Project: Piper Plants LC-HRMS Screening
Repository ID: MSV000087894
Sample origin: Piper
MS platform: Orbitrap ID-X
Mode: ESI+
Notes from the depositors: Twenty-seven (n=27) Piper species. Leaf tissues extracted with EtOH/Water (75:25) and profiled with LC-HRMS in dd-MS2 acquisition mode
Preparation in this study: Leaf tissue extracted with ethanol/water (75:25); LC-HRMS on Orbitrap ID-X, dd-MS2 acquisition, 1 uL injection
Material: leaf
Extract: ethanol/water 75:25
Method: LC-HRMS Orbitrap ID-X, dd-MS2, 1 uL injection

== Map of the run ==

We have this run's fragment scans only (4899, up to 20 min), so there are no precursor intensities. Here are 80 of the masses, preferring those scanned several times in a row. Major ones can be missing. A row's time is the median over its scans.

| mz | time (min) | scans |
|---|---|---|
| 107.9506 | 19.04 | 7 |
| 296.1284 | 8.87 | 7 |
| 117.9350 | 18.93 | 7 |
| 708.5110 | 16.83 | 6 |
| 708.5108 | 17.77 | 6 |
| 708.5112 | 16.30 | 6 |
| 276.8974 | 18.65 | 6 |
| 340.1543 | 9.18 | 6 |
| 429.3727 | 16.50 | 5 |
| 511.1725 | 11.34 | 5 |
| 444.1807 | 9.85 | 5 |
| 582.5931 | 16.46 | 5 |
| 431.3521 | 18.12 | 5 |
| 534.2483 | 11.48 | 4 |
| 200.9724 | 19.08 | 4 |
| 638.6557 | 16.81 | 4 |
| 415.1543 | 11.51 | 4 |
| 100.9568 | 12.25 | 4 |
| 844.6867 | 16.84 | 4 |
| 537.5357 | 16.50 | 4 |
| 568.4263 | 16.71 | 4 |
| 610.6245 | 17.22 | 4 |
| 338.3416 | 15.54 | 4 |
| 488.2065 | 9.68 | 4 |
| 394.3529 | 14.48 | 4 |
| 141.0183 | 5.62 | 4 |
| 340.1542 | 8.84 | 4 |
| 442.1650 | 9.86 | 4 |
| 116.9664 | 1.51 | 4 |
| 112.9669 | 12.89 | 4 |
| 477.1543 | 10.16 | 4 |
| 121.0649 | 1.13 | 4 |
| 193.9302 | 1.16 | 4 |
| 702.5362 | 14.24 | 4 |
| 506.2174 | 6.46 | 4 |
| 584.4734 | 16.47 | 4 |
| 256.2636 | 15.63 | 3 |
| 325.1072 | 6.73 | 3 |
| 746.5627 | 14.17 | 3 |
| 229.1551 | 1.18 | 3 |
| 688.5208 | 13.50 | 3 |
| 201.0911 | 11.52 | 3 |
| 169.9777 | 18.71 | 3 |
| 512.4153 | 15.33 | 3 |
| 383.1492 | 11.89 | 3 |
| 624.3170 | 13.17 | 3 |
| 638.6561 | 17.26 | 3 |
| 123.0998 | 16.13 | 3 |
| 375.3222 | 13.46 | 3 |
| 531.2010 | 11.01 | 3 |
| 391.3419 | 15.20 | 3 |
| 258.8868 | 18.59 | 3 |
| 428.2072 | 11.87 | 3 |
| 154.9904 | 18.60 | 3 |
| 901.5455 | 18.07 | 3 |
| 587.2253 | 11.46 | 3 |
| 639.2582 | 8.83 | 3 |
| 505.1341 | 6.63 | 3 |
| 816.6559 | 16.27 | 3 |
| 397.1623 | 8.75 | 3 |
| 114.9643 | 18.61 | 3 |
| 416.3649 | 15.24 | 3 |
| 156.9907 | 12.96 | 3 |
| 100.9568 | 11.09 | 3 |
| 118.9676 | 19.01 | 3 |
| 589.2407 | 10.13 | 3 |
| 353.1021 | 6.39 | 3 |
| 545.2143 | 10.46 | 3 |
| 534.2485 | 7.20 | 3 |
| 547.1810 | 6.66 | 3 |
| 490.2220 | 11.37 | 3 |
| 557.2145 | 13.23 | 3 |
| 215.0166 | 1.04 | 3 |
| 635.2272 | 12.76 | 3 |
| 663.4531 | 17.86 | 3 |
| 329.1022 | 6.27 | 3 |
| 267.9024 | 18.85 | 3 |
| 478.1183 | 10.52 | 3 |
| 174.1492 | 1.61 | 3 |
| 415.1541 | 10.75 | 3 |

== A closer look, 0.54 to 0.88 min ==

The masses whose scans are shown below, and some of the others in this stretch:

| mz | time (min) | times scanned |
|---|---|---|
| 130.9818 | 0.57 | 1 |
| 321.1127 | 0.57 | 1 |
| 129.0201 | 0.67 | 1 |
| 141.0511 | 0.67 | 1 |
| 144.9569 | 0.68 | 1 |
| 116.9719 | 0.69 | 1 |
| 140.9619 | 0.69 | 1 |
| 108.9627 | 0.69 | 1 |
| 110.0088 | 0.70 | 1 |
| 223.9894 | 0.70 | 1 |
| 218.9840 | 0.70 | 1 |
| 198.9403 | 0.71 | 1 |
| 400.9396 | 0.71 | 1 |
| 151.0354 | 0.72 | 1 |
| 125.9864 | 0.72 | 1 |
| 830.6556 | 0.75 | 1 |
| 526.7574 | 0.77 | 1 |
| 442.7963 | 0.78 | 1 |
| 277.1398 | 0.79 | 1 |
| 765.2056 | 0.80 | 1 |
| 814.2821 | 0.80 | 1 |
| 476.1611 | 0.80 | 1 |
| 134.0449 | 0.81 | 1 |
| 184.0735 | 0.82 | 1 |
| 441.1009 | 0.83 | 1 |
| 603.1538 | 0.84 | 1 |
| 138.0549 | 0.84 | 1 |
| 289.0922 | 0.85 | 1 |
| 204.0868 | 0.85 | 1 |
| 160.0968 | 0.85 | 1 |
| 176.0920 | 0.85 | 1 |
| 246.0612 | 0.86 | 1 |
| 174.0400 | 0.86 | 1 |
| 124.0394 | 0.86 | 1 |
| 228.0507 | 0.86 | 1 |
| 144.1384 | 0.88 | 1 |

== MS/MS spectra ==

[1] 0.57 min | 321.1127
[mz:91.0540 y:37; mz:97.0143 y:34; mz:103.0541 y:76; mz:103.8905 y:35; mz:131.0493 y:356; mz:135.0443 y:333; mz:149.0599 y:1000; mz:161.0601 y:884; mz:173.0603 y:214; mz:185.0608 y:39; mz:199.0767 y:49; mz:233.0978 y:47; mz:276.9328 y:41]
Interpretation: Composition C20H17O4+; not identified further.
Fragment ions: m/z 103.0541 C8H7+ | m/z 131.0493 C9H7O+ | m/z 135.0443 C8H7O2+ | m/z 149.0599 C9H9O2+ | m/z 161.0601 C10H9O2+ | m/z 173.0603 C11H9O2+

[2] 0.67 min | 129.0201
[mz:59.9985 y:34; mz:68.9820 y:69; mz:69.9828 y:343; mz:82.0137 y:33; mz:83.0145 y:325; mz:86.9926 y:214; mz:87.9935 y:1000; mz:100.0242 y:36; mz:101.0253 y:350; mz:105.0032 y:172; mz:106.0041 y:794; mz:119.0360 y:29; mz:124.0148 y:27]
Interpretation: Losses from the precursor: CO to 101.0253, CH2O2 to 83.0145.

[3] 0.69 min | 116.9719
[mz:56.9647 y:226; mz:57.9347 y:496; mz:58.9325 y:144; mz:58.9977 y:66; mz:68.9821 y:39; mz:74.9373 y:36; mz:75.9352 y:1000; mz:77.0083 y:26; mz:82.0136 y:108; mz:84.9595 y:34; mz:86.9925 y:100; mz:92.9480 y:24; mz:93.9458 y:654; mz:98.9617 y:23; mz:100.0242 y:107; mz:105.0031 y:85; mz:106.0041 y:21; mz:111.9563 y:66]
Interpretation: Likely inorganic or metal-containing ion.

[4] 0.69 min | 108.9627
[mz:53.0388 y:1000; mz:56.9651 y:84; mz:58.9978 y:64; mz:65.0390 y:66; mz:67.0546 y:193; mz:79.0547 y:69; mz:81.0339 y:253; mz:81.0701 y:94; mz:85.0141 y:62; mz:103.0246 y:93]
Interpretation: No confident match or formula.

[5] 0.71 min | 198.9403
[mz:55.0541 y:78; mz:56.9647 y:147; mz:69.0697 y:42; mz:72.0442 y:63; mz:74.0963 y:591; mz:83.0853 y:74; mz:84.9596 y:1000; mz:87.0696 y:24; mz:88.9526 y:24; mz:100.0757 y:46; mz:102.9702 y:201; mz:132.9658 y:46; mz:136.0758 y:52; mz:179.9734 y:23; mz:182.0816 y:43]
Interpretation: No confident match or formula.

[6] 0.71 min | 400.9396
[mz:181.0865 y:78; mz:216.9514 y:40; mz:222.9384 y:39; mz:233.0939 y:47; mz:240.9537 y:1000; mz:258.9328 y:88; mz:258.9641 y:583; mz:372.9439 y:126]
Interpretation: Likely inorganic or metal-containing ion.

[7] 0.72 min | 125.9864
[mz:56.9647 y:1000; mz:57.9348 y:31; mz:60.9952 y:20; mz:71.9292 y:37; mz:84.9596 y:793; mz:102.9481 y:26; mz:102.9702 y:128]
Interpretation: Probably not a sample metabolite as such: calcium adduct ion, CaC3H4NO2+.

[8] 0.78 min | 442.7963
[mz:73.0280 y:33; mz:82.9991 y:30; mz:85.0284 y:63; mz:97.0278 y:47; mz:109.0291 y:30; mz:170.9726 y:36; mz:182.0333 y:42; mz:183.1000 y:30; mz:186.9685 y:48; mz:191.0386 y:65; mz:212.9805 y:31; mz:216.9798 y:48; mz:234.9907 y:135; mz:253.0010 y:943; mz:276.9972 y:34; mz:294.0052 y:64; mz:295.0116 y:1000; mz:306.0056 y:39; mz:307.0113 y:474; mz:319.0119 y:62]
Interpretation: Likely inorganic or metal-containing ion. This scan alone may not settle the call.

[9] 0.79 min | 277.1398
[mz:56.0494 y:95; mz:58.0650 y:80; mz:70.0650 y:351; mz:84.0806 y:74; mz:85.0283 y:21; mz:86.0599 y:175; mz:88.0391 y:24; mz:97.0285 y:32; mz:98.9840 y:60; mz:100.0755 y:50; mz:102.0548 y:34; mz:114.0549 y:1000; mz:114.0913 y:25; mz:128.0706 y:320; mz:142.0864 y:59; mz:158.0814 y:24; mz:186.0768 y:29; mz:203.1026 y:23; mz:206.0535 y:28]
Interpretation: Best ion formula, uncertain: C11H21N2O6+.
Fragment ions: m/z 56.0494 C3H6N+ | m/z 58.0650 C3H8N+ | m/z 70.0650 C4H8N+ | m/z 84.0806 C5H10N+ | m/z 86.0599 C4H8NO+ | m/z 100.0755 C5H10NO+ | m/z 114.0549 C5H8NO2+ | m/z 128.0706 C6H10NO2+ | m/z 142.0864 C7H12NO2+

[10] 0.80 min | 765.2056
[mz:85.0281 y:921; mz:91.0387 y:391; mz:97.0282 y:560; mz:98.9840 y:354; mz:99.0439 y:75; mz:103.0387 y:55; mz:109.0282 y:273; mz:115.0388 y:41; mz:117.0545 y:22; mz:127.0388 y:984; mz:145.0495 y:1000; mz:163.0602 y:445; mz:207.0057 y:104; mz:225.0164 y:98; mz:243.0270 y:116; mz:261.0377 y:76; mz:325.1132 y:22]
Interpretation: Small ions: 163.0602 C6H11O5+, 145.0495 C6H9O4+, 127.0388 C6H7O3+, 109.0282 C6H5O2+, 103.0387 C4H7O3+, 99.0439 C5H7O2+, 97.0282 C5H5O2+, 91.0387 C3H7O3+, 85.0281 C4H5O2+. Commonly read as 163.0602 (hexose oxonium), though other structures fit.

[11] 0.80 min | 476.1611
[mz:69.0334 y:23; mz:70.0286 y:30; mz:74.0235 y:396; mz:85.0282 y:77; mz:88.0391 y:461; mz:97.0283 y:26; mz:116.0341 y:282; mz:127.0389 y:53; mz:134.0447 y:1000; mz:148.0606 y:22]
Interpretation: Small ions: 127.0389 C6H7O3+, 116.0341 C4H6NO3+, 88.0391 C3H6NO2+, 85.0282 C4H5O2+, 74.0235 C2H4NO2+. Ranked ion formulas (unconfirmed): C29H22N3O4+ 0.15.

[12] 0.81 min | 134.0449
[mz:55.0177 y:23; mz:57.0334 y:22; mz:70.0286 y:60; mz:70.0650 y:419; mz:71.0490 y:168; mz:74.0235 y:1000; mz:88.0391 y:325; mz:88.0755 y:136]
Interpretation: Composition C4H8NO4+; not identified further. Likely class: Carboxylic acids and derivatives.
Fragment ions: m/z 70.0286 C3H4NO+ (loss of CH2O2 + H2O) | m/z 74.0235 C2H4NO2+ (loss of C2H4O2) | m/z 88.0391 C3H6NO2+ (loss of CH2O2)

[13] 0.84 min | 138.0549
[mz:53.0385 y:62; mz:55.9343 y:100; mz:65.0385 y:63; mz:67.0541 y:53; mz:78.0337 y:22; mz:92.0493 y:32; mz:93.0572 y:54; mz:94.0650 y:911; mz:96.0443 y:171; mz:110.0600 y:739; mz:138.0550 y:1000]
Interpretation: Composition C7H8NO2+; not identified further. Likely class: Pyridines and derivatives.
Fragment ions: m/z 53.0385 C4H5+ (loss of C3H3NO2) | m/z 65.0385 C5H5+ (loss of C2H3NO2) | m/z 67.0541 C5H7+ (loss of C2HNO2) | m/z 94.0650 C6H8N+ (loss of CO2) | m/z 96.0443 C5H6NO+ (loss of C2H2O) | m/z 110.0600 C6H8NO+ (loss of CO) | m/z 138.0550 precursor

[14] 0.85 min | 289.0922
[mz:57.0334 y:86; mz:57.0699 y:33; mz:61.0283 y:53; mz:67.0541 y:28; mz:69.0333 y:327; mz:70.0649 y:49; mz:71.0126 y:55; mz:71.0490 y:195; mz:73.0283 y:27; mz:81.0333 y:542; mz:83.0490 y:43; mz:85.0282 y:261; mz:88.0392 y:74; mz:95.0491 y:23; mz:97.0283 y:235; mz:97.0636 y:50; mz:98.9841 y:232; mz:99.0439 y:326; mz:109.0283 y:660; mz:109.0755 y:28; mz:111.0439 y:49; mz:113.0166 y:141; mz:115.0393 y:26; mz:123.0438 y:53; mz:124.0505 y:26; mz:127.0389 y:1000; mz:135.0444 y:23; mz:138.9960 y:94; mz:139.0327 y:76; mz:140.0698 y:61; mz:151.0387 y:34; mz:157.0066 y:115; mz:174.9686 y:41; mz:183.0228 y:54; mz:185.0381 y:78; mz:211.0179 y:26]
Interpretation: Composition C12H17O8+; not identified further.
Fragment ions: m/z 57.0334 C3H5O+ | m/z 61.0283 C2H5O2+ | m/z 69.0333 C4H5O+ | m/z 71.0126 C3H3O2+ | m/z 71.0490 C4H7O+ | m/z 81.0333 C5H5O+ | m/z 83.0490 C5H7O+ | m/z 85.0282 C4H5O2+ | m/z 97.0283 C5H5O2+ | m/z 99.0439 C5H7O2+ | m/z 109.0283 C6H5O2+ | m/z 111.0439 C6H7O2+ | m/z 123.0438 C7H7O2+ | m/z 127.0389 C6H7O3+

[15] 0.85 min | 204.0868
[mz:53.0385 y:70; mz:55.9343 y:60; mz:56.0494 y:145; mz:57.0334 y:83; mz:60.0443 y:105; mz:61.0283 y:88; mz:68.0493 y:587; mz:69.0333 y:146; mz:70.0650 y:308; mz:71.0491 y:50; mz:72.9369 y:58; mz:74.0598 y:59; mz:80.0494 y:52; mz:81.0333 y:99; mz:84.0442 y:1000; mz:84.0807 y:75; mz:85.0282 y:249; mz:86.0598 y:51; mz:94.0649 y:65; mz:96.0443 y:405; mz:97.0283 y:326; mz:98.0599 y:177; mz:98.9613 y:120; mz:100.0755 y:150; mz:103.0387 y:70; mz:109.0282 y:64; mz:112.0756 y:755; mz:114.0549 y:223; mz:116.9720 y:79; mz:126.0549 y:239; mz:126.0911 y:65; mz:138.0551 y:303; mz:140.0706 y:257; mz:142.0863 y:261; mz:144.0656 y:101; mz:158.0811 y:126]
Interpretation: Composition C8H14NO5+; not identified further.
Fragment ions: m/z 53.0385 C4H5+ | m/z 56.0494 C3H6N+ | m/z 57.0334 C3H5O+ | m/z 60.0443 C2H6NO+ | m/z 61.0283 C2H5O2+ | m/z 68.0493 C4H6N+ | m/z 69.0333 C4H5O+ | m/z 70.0650 C4H8N+ | m/z 71.0491 C4H7O+ | m/z 74.0598 C3H8NO+ | m/z 80.0494 C5H6N+ | m/z 81.0333 C5H5O+ | m/z 84.0442 C4H6NO+ | m/z 84.0807 C5H10N+ | m/z 85.0282 C4H5O2+ | m/z 86.0598 C4H8NO+ | m/z 94.0649 C6H8N+ | m/z 96.0443 C5H6NO+ | m/z 97.0283 C5H5O2+ | m/z 98.0599 C5H8NO+ | m/z 100.0755 C5H10NO+ | m/z 103.0387 C4H7O3+ | m/z 109.0282 C6H5O2+ | m/z 112.0756 C6H10NO+ (loss of C2H4O4) | m/z 114.0549 C5H8NO2+ (loss of C3H6O3) | m/z 126.0549 C6H8NO2+ (loss of C2H6O3) | m/z 126.0911 C7H12NO+ (loss of CH2O4) | m/z 138.0551 C7H8NO2+ | m/z 140.0706 C7H10NO2+ (loss of CH2O2 + H2O) | m/z 142.0863 C7H12NO2+ (loss of CH2O3) | m/z 144.0656 C6H10NO3+ (loss of C2H4O2) | m/z 158.0811 C7H12NO3+ (loss of CH2O2)

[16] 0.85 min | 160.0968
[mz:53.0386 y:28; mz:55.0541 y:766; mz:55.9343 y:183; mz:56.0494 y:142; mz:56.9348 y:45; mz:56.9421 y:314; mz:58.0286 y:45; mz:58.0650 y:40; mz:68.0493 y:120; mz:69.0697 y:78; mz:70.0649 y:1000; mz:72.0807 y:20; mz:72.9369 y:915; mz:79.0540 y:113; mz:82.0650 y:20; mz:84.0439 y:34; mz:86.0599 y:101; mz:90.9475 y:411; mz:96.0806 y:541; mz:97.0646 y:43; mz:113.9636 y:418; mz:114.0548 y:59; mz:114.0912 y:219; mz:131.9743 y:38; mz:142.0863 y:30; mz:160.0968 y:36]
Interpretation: C7H14NO3+; most likely C7H13NO3 as [M+H]+. No structure assigned.
Fragment ions: m/z 55.0541 C4H7+ | m/z 56.0494 C3H6N+ | m/z 58.0286 C2H4NO+ | m/z 68.0493 C4H6N+ (loss of C3H8O3) | m/z 69.0697 C5H9+ (loss of C2H5NO3) | m/z 70.0649 C4H8N+ (loss of C3H6O3) | m/z 79.0540 C6H7+ | m/z 86.0599 C4H8NO+ (loss of C3H6O2) | m/z 96.0806 C6H10N+ (loss of CH2O2 + H2O) | m/z 97.0646 C6H9O+ (loss of CH5NO2) | m/z 114.0548 C5H8NO2+ (loss of C2H6O) | m/z 114.0912 C6H12NO+ (loss of CH2O2) | m/z 160.0968 precursor

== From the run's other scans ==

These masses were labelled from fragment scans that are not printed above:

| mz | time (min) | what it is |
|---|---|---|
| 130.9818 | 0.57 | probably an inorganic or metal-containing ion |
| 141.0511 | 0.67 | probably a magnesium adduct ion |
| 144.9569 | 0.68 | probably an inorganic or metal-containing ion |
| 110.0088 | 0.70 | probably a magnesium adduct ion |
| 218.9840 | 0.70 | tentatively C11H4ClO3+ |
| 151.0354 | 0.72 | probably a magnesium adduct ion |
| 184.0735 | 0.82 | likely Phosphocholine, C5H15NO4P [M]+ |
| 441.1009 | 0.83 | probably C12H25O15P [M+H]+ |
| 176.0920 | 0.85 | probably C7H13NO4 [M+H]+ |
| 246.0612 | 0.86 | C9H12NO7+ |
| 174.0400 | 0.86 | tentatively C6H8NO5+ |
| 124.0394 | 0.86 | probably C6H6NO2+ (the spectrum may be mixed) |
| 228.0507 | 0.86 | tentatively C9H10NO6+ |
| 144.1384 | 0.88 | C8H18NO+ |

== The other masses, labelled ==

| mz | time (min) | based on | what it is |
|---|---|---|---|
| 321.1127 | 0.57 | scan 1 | C20H17O4+ |
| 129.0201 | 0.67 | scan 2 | unknown |
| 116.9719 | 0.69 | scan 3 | probably an inorganic or metal-containing ion |
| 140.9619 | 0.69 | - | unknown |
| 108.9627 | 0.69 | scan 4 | unknown |
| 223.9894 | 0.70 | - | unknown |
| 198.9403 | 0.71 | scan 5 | unknown |
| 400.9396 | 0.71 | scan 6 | probably an inorganic or metal-containing ion |
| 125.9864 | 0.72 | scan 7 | probably a calcium adduct ion |
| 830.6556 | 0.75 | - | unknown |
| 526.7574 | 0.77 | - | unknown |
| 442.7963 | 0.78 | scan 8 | probably an inorganic or metal-containing ion |
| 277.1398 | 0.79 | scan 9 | tentatively C11H21N2O6+ |
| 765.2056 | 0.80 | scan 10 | unknown |
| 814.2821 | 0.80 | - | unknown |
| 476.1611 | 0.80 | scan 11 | unknown |
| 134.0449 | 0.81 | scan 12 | C4H8NO4+ |
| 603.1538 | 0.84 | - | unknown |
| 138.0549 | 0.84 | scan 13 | C7H8NO2+ |
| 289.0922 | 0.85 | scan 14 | C12H17O8+ |
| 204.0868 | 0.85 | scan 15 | C8H14NO5+ |
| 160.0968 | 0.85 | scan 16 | probably C7H13NO3 [M+H]+ |